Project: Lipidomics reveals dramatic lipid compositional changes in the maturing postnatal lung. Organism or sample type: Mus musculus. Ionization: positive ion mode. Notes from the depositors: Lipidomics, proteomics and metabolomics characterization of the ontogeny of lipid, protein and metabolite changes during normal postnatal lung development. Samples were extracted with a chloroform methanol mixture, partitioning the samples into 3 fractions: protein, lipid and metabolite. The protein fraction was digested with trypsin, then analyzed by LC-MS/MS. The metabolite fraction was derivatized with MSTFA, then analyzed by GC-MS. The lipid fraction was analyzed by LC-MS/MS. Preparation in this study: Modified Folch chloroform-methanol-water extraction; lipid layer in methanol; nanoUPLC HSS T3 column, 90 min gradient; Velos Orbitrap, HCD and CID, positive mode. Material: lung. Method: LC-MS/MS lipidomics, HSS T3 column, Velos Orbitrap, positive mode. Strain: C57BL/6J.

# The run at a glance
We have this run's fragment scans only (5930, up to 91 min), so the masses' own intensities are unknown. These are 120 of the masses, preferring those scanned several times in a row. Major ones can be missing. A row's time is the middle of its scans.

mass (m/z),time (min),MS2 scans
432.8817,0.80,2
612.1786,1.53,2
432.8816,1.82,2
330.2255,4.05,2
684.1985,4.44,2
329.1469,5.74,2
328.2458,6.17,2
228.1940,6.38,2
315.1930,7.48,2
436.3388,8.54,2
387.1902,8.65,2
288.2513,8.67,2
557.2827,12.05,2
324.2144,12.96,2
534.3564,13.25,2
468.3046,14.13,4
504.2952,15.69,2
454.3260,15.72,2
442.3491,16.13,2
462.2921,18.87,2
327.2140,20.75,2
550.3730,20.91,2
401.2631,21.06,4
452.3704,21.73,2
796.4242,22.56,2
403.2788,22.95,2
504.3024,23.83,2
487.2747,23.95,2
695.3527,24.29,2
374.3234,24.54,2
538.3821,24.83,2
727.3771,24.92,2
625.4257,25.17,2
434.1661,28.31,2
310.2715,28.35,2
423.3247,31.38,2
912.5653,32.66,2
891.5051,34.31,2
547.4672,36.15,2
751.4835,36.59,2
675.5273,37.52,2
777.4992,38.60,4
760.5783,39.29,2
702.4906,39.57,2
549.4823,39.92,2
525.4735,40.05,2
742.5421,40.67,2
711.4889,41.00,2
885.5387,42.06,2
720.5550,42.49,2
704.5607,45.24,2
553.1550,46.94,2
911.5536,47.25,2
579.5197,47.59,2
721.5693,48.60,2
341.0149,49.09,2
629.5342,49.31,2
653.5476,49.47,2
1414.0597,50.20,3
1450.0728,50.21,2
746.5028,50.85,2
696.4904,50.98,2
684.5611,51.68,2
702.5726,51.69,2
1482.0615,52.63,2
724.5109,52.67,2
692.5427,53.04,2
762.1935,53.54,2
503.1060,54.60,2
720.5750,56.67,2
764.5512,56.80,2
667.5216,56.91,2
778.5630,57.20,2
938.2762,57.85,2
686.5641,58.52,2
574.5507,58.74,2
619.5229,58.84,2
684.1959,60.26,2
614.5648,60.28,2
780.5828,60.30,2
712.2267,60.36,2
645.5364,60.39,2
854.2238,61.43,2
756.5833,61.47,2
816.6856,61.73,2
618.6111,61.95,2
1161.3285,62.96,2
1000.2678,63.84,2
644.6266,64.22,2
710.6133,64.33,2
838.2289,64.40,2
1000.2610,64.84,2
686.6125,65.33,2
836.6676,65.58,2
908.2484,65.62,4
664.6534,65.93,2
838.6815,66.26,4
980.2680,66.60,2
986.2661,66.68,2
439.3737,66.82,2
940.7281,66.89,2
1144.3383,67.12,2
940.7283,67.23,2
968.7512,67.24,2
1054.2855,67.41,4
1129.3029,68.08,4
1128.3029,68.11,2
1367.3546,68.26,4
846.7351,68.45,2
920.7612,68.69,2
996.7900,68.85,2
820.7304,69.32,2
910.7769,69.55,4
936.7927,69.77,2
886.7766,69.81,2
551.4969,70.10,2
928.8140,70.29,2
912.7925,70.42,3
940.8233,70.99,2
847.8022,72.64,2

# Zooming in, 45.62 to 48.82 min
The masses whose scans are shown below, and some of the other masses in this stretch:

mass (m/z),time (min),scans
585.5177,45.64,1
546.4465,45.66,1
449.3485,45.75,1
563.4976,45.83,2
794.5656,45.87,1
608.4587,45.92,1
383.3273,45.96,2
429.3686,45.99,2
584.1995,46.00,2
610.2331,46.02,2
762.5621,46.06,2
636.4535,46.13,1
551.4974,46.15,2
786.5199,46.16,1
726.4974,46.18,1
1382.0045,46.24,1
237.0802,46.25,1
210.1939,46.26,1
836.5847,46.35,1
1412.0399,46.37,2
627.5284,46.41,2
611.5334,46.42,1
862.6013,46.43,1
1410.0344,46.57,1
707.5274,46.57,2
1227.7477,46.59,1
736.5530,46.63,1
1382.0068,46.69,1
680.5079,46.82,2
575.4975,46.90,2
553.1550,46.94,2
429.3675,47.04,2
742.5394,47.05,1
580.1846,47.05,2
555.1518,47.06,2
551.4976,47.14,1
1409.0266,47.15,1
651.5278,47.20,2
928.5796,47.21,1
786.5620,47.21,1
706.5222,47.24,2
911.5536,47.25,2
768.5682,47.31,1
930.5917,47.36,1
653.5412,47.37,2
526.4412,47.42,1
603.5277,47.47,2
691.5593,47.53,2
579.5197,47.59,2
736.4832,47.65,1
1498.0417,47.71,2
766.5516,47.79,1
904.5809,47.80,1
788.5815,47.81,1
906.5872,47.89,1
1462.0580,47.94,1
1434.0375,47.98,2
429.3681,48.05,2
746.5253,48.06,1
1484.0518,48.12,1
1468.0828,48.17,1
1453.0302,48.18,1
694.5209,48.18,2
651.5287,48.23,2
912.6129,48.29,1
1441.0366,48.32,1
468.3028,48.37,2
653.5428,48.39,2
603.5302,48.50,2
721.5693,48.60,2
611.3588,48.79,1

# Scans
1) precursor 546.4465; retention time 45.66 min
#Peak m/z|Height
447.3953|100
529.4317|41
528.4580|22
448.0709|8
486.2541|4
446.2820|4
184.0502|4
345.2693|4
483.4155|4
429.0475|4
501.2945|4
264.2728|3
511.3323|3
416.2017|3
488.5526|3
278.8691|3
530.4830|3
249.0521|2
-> Ion formula probably C34H60NO4+. (p = 0.54).
Peak formulas, by exact mass:
  447.3953: C33H51+

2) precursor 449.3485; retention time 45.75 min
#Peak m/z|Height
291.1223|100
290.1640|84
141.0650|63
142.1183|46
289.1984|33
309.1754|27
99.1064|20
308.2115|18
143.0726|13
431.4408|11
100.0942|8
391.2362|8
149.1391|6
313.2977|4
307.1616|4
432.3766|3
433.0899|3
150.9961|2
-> Fragments with one fitting formula: 149.1391 C5H17N4O+, 141.0650 C6H9N2O2+. Formula: undetermined. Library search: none.

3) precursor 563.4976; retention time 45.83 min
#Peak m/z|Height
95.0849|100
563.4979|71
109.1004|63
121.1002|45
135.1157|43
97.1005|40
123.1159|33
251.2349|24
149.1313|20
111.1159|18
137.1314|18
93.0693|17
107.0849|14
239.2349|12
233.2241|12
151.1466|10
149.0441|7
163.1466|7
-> Ion formula probably C36H67O4+.
Peak formulas, by exact mass:
  563.4979: C36H67O4+ precursor
  251.2349: C17H31O+
  239.2349: C16H31O+
  233.2241: C17H29+
  163.1466: C12H19+
  151.1466: C11H19+
  149.1313: C11H17+
  137.1314: C10H17+
  135.1157: C10H15+
  123.1159: C9H15+
  121.1002: C9H13+
  111.1159: C8H15+
  109.1004: C8H13+
  107.0849: C8H11+
  97.1005: C7H13+
  95.0849: C7H11+
  93.0693: C7H9+

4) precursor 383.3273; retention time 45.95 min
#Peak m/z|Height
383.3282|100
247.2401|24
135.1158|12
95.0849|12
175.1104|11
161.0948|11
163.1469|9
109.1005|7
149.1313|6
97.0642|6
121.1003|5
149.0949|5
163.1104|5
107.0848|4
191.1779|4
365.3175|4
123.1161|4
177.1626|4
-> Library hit: CC(C)CCCC(C)C1CCC2C3=CC=C4CC(=O)CCC4(C)C3CCC21C; C27H42O; [M+H]+.
Peak formulas, by exact mass:
  383.3282: C27H43O+ precursor
  365.3175: C27H41+ loss of H2O
  247.2401: C18H31+
  191.1779: C14H23+
  177.1626: C13H21+
  175.1104: C12H15O+
  163.1469: C12H19+
  163.1104: C11H15O+
  161.0948: C11H13O+
  149.1313: C11H17+
  149.0949: C10H13O+
  135.1158: C10H15+
  123.1161: C9H15+
  121.1003: C9H13+
  109.1005: C8H13+
  107.0848: C8H11+
  97.0642: C6H9O+
  95.0849: C7H11+

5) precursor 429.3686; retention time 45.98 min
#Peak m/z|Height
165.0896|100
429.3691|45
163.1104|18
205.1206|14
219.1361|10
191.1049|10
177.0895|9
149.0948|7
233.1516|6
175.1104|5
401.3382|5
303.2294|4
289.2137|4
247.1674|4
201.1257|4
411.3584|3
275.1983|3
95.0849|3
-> Composition C29H49O2+; not identified further. (p = 0.98).
Peak formulas, by exact mass:
  429.3691: C29H49O2+ precursor
  401.3382: C27H45O2+ loss of C2H4
  303.2294: C20H31O2+
  289.2137: C19H29O2+
  233.1516: C15H21O2+
  219.1361: C14H19O2+
  205.1206: C13H17O2+
  191.1049: C12H15O2+
  177.0895: C11H13O2+
  175.1104: C12H15O+
  165.0896: C10H13O2+
  163.1104: C11H15O+
  149.0948: C10H13O+

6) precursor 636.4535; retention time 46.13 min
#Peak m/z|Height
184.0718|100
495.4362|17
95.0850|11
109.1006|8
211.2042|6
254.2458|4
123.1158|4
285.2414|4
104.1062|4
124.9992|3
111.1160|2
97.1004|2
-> Composition C33H67NO8P+; not identified further. (p = 1.00).
Peak formulas, by exact mass:
  495.4362: C31H59O4+
  285.2414: C17H33O3+
  254.2458: C16H32NO+
  211.2042: C14H27O+
  184.0718: C5H15NO4P+
  123.1158: C9H15+
  109.1006: C8H13+
  95.0850: C7H11+

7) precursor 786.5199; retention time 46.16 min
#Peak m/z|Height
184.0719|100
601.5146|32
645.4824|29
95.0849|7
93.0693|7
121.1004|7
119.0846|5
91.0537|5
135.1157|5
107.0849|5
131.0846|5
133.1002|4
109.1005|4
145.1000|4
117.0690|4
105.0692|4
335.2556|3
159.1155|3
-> phosphatidylserine; PS 36:3; C42H76NO10P; [M+H]+. Only the total of carbons and double bonds is known.
Peak formulas, by exact mass:
  645.4824: C36H70O7P+
  601.5146: C39H69O4+
  135.1157: C10H15+
  133.1002: C10H13+
  131.0846: C10H11+
  121.1004: C9H13+
  119.0846: C9H11+
  109.1005: C8H13+
  107.0849: C8H11+
  95.0849: C7H11+
  93.0693: C7H9+
  91.0537: C7H7+

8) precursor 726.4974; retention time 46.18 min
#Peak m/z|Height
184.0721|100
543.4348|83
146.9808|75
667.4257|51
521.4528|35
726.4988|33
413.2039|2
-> Composition C38H74NNaO8P+; not identified further. (p = 0.98). Class: Glycerophospholipids.
Peak formulas, by exact mass:
  726.4988: C38H74NNaO8P+ precursor
  667.4257: C35H65NaO8P+ loss of C3H9N
  146.9808: C2H5NaO4P+

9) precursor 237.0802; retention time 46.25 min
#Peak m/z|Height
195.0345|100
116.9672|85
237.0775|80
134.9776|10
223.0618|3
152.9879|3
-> Likely inorganic or metal-containing ion. (p = 0.93)

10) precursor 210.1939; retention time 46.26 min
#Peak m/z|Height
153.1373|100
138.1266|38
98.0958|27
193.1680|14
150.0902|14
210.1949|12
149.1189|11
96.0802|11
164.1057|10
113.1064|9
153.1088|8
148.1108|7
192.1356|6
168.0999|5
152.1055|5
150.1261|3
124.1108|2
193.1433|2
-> C12H24N3+; most likely C12H23N3 as [M+H]+. No structure assigned. (p = 0.84).
Peak formulas, by exact mass:
  210.1949: C12H24N3+ precursor
  193.1680: C12H21N2+ loss of NH3
  153.1373: C9H17N2+ loss of C3H7N
  149.1189: C10H15N+•
  138.1266: C9H16N+ loss of C3H8N2
  113.1064: C6H13N2+ loss of C6H11N
  98.0958: C6H12N+
  96.0802: C6H10N+

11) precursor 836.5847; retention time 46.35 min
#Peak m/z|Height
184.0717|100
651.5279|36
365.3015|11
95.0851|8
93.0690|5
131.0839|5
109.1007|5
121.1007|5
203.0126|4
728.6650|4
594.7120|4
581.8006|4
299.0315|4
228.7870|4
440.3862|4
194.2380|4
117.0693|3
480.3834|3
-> Fragments with one fitting formula: 95.0851 C7H11+, 93.0690 C7H9+. Formula: undetermined. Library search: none.

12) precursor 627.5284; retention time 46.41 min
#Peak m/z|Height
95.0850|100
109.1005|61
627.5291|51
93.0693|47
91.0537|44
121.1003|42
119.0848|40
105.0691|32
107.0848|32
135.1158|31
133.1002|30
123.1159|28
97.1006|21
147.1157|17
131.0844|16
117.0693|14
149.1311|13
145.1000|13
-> C41H71O4+; most likely C41H72O5 as [M+H-H2O]+. No structure assigned. (p = 0.93).
Peak formulas, by exact mass:
  627.5291: C41H71O4+ precursor
  149.1311: C11H17+
  147.1157: C11H15+
  145.1000: C11H13+
  135.1158: C10H15+
  133.1002: C10H13+
  131.0844: C10H11+
  123.1159: C9H15+
  121.1003: C9H13+
  119.0848: C9H11+
  117.0693: C9H9+
  109.1005: C8H13+
  107.0848: C8H11+
  105.0691: C8H9+
  97.1006: C7H13+
  95.0850: C7H11+
  93.0693: C7H9+
  91.0537: C7H7+

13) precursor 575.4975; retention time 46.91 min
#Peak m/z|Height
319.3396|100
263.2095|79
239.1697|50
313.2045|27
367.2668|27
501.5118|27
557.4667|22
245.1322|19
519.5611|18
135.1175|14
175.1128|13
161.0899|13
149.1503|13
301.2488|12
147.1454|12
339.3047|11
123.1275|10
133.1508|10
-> Composition C37H67O4+; not identified further. A better scan would help confirm this. Some main peaks are unassigned, so the spectrum may be mixed.

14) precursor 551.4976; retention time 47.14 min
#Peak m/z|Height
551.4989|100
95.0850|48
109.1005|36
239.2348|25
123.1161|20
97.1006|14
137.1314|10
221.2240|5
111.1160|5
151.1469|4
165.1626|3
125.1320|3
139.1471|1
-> Composition C35H67O4+; not identified further. (p = 1.00). Class: Glycerolipids.
Peak formulas, by exact mass:
  551.4989: C35H67O4+ precursor
  239.2348: C16H31O+
  221.2240: C16H29+
  165.1626: C12H21+
  151.1469: C11H19+
  137.1314: C10H17+
  125.1320: C9H17+
  123.1161: C9H15+
  111.1160: C8H15+
  109.1005: C8H13+
  97.1006: C7H13+
  95.0850: C7H11+

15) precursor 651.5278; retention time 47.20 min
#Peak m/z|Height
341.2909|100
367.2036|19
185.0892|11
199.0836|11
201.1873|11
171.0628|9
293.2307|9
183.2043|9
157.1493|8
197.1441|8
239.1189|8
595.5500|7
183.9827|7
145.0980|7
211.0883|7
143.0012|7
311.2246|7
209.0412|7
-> Composition C43H71O4+; not identified further. A better scan would help confirm this. Some main peaks are unassigned, so the spectrum may be mixed.

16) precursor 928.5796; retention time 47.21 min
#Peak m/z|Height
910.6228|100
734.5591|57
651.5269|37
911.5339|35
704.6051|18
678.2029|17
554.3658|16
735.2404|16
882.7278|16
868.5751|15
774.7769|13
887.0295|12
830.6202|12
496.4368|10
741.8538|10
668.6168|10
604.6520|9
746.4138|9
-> The ion is best explained as C49H87NO13P+.
Peak formulas, by exact mass:
  734.5591: C47H77NO3P+
  704.6051: C44H83NO3P+
  668.6168: C41H82NO5+
  651.5269: C36H76O7P+
  554.3658: C30H52NO8+

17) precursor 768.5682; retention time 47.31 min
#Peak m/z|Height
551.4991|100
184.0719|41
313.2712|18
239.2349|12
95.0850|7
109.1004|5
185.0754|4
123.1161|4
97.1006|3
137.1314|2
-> Fragments with one fitting formula: 109.1004 C8H13+, 95.0850 C7H11+. Formula: undetermined. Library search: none.

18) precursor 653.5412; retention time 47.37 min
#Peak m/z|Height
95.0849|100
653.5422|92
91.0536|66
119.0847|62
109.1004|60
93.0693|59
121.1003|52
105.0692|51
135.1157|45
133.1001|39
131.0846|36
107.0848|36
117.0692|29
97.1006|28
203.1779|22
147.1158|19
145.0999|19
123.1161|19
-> Composition C43H73O4+; not identified further. (p = 0.98).
Peak formulas, by exact mass:
  653.5422: C43H73O4+ precursor
  203.1779: C15H23+
  147.1158: C11H15+
  145.0999: C11H13+
  135.1157: C10H15+
  133.1001: C10H13+
  131.0846: C10H11+
  123.1161: C9H15+
  121.1003: C9H13+
  119.0847: C9H11+
  117.0692: C9H9+
  109.1004: C8H13+
  107.0848: C8H11+
  105.0692: C8H9+
  97.1006: C7H13+
  95.0849: C7H11+
  93.0693: C7H9+
  91.0536: C7H7+

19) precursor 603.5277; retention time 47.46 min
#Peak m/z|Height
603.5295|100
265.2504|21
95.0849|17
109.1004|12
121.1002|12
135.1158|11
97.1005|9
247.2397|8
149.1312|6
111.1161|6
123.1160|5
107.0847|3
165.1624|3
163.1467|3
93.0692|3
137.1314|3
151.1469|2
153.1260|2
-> C39H71O4+; most likely C39H72O5 as [M+H-H2O]+. No structure assigned. (p = 0.96).
Peak formulas, by exact mass:
  603.5295: C39H71O4+ precursor
  265.2504: C18H33O+
  247.2397: C18H31+
  165.1624: C12H21+
  163.1467: C12H19+
  153.1260: C10H17O+
  151.1469: C11H19+
  149.1312: C11H17+
  137.1314: C10H17+
  135.1158: C10H15+
  123.1160: C9H15+
  121.1002: C9H13+
  111.1161: C8H15+
  109.1004: C8H13+
  107.0847: C8H11+
  97.1005: C7H13+
  95.0849: C7H11+
  93.0692: C7H9+

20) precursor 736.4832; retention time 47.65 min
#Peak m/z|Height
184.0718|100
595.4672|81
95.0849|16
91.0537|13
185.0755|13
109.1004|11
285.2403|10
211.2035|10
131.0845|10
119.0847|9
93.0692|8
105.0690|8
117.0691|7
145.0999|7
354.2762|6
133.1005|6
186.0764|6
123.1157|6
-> Composition C41H71NO8P+; not identified further. (p = 1.00).
Peak formulas, by exact mass:
  595.4672: C39H63O4+
  354.2762: C24H36NO+
  285.2403: C17H33O3+
  211.2035: C14H27O+
  184.0718: C5H15NO4P+
  145.0999: C11H13+
  133.1005: C10H13+
  131.0845: C10H11+
  123.1157: C9H15+
  119.0847: C9H11+
  117.0691: C9H9+
  109.1004: C8H13+
  105.0690: C8H9+
  95.0849: C7H11+
  93.0692: C7H9+
  91.0537: C7H7+

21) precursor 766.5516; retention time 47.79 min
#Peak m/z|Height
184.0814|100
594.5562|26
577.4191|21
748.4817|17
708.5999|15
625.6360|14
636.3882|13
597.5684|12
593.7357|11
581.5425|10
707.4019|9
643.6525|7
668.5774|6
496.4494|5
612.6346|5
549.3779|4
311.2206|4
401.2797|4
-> Ion formula probably C40H81NO10P+.

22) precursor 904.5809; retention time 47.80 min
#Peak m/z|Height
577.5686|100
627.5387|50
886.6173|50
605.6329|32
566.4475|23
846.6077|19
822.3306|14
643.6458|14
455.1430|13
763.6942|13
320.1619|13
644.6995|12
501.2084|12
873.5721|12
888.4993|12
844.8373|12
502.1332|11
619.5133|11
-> Ion formula probably C47H87NO13P+. (p = 0.59).
Peak formulas, by exact mass:
  619.5133: C38H69NO5+•
  577.5686: C42H73+
  566.4475: C34H62O6+•
  455.1430: C21H28O9P+
  320.1619: C21H22NO2+

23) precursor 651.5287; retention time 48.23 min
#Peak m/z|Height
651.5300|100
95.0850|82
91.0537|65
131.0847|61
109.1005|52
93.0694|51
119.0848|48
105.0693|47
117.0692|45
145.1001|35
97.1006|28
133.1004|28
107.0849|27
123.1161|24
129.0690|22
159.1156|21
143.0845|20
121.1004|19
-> C43H71O4+; most likely C43H72O5 as [M+H-H2O]+. No structure assigned. (p = 0.95).
Peak formulas, by exact mass:
  651.5300: C43H71O4+ precursor
  159.1156: C12H15+
  145.1001: C11H13+
  143.0845: C11H11+
  133.1004: C10H13+
  131.0847: C10H11+
  129.0690: C10H9+
  123.1161: C9H15+
  121.1004: C9H13+
  119.0848: C9H11+
  117.0692: C9H9+
  109.1005: C8H13+
  107.0849: C8H11+
  105.0693: C8H9+
  97.1006: C7H13+
  95.0850: C7H11+
  93.0694: C7H9+
  91.0537: C7H7+

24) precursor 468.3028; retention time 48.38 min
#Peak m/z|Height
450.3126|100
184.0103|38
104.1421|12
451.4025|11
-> Composition C22H47NO7P+; not identified further. A better scan would help confirm this. Some main peaks are unassigned, so the spectrum may be mixed.

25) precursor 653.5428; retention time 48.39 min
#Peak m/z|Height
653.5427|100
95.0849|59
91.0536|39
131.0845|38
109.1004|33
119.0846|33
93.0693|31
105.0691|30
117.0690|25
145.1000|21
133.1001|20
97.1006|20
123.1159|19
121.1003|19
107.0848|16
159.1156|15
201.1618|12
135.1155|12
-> Composition C43H73O4+; not identified further. (p = 0.98).
Peak formulas, by exact mass:
  653.5427: C43H73O4+ precursor
  201.1618: C15H21+
  159.1156: C12H15+
  145.1000: C11H13+
  135.1155: C10H15+
  133.1001: C10H13+
  131.0845: C10H11+
  123.1159: C9H15+
  121.1003: C9H13+
  119.0846: C9H11+
  117.0690: C9H9+
  109.1004: C8H13+
  107.0848: C8H11+
  105.0691: C8H9+
  97.1006: C7H13+
  95.0849: C7H11+
  93.0693: C7H9+
  91.0536: C7H7+

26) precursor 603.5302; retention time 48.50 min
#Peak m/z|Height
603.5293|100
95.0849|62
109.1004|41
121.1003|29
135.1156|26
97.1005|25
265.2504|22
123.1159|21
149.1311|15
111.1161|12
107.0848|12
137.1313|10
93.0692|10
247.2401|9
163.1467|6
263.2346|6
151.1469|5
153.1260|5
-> C39H71O4+; most likely C39H72O5 as [M+H-H2O]+. No structure assigned. (p = 0.91).
Peak formulas, by exact mass:
  603.5293: C39H71O4+ precursor
  265.2504: C18H33O+
  263.2346: C18H31O+
  247.2401: C18H31+
  163.1467: C12H19+
  153.1260: C10H17O+
  151.1469: C11H19+
  149.1311: C11H17+
  137.1313: C10H17+
  135.1156: C10H15+
  123.1159: C9H15+
  121.1003: C9H13+
  111.1161: C8H15+
  109.1004: C8H13+
  107.0848: C8H11+
  97.1005: C7H13+
  95.0849: C7H11+
  93.0692: C7H9+

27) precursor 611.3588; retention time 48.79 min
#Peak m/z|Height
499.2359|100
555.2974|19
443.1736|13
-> Ion formula probably C40H52O3P+. (p = 0.66). Class: Benzene and substituted derivatives.
Peak formulas, by exact mass:
  555.2974: C36H44O3P+ loss of C4H8
  499.2359: C32H36O3P+
  443.1736: C28H28O3P+
Candidates for C40H51O3P [M+H]+, with the chance of each:
  0.10 CC(C)(C)c1ccc(OP(Oc2ccc(-c3ccccc3)cc2)Oc2ccc(C(C)(C)C)cc2C(C)(C)C)c(C(C)(C)C)c1 (in silico)
  0.90 none of these

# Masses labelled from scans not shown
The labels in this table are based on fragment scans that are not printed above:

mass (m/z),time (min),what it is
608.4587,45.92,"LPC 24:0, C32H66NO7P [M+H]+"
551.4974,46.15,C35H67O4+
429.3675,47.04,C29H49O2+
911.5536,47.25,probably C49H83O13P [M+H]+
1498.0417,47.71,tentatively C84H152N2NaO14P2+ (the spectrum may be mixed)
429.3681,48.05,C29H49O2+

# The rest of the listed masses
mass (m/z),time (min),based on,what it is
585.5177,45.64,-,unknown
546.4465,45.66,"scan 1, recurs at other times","tentatively C34H60NO4+ (perhaps background, or a peak's tail)"
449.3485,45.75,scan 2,unknown
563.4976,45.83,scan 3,tentatively C36H67O4+
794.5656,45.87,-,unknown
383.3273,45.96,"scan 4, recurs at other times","putatively CC(C)CCCC(C)C1CCC2C3=CC=C4CC(=O)CCC4(C)C3CCC21C, C27H42O [M+H]+ (perhaps background, or a peak's tail)"
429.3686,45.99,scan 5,C29H49O2+
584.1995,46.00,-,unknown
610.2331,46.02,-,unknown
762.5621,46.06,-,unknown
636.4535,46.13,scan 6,C33H67NO8P+
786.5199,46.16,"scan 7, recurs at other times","PS 36:3, C42H76NO10P [M+H]+ (perhaps background, or a peak's tail)"
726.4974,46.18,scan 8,C38H74NNaO8P+
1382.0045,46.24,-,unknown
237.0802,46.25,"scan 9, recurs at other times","probably an inorganic or metal-containing ion (perhaps background, or a peak's tail)"
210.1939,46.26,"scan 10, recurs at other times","probably C12H23N3 [M+H]+ (perhaps background, or a peak's tail)"
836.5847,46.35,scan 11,unknown
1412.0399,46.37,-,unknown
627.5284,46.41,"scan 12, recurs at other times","probably C41H72O5 [M+H-H2O]+ (perhaps background, or a peak's tail)"
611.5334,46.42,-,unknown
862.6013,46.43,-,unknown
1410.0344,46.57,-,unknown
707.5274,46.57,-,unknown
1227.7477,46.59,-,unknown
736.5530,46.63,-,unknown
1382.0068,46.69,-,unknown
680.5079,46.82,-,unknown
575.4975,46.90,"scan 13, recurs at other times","probably C37H67O4+ (the spectrum may be mixed) (perhaps background, or a peak's tail)"
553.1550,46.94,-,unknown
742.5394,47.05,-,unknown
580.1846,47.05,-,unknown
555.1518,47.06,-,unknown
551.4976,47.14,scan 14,C35H67O4+
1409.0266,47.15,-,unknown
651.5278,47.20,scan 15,probably C43H71O4+ (the spectrum may be mixed)
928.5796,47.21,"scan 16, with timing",probably [M+NH4]+ of the molecule that gives 911.5536 (C49H83O13P)
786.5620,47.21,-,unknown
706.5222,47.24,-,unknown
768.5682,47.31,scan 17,unknown
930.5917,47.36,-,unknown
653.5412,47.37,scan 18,C43H73O4+
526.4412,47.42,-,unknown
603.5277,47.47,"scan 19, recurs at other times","probably C39H72O5 [M+H-H2O]+ (perhaps background, or a peak's tail)"
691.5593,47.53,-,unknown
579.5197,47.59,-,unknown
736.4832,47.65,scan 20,C41H71NO8P+
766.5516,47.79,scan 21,tentatively C40H81NO10P+
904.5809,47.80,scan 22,tentatively C47H87NO13P+
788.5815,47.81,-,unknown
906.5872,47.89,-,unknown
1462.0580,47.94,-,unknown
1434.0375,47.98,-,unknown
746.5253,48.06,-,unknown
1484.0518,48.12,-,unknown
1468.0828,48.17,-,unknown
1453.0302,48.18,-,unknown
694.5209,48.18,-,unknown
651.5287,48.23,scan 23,probably C43H72O5 [M+H-H2O]+
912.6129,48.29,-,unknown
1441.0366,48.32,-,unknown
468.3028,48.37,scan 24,probably C22H47NO7P+ (the spectrum may be mixed)
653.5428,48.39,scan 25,C43H73O4+
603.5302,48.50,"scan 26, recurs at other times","probably C39H72O5 [M+H-H2O]+ (perhaps background, or a peak's tail)"
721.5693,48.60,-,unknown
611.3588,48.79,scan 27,tentatively C40H52O3P+

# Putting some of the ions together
- At 47.25 min, 2 masses probably come from one molecule, C49H83O13P: 911.5536 [M+H]+ and 928.5796 [M+NH4]+.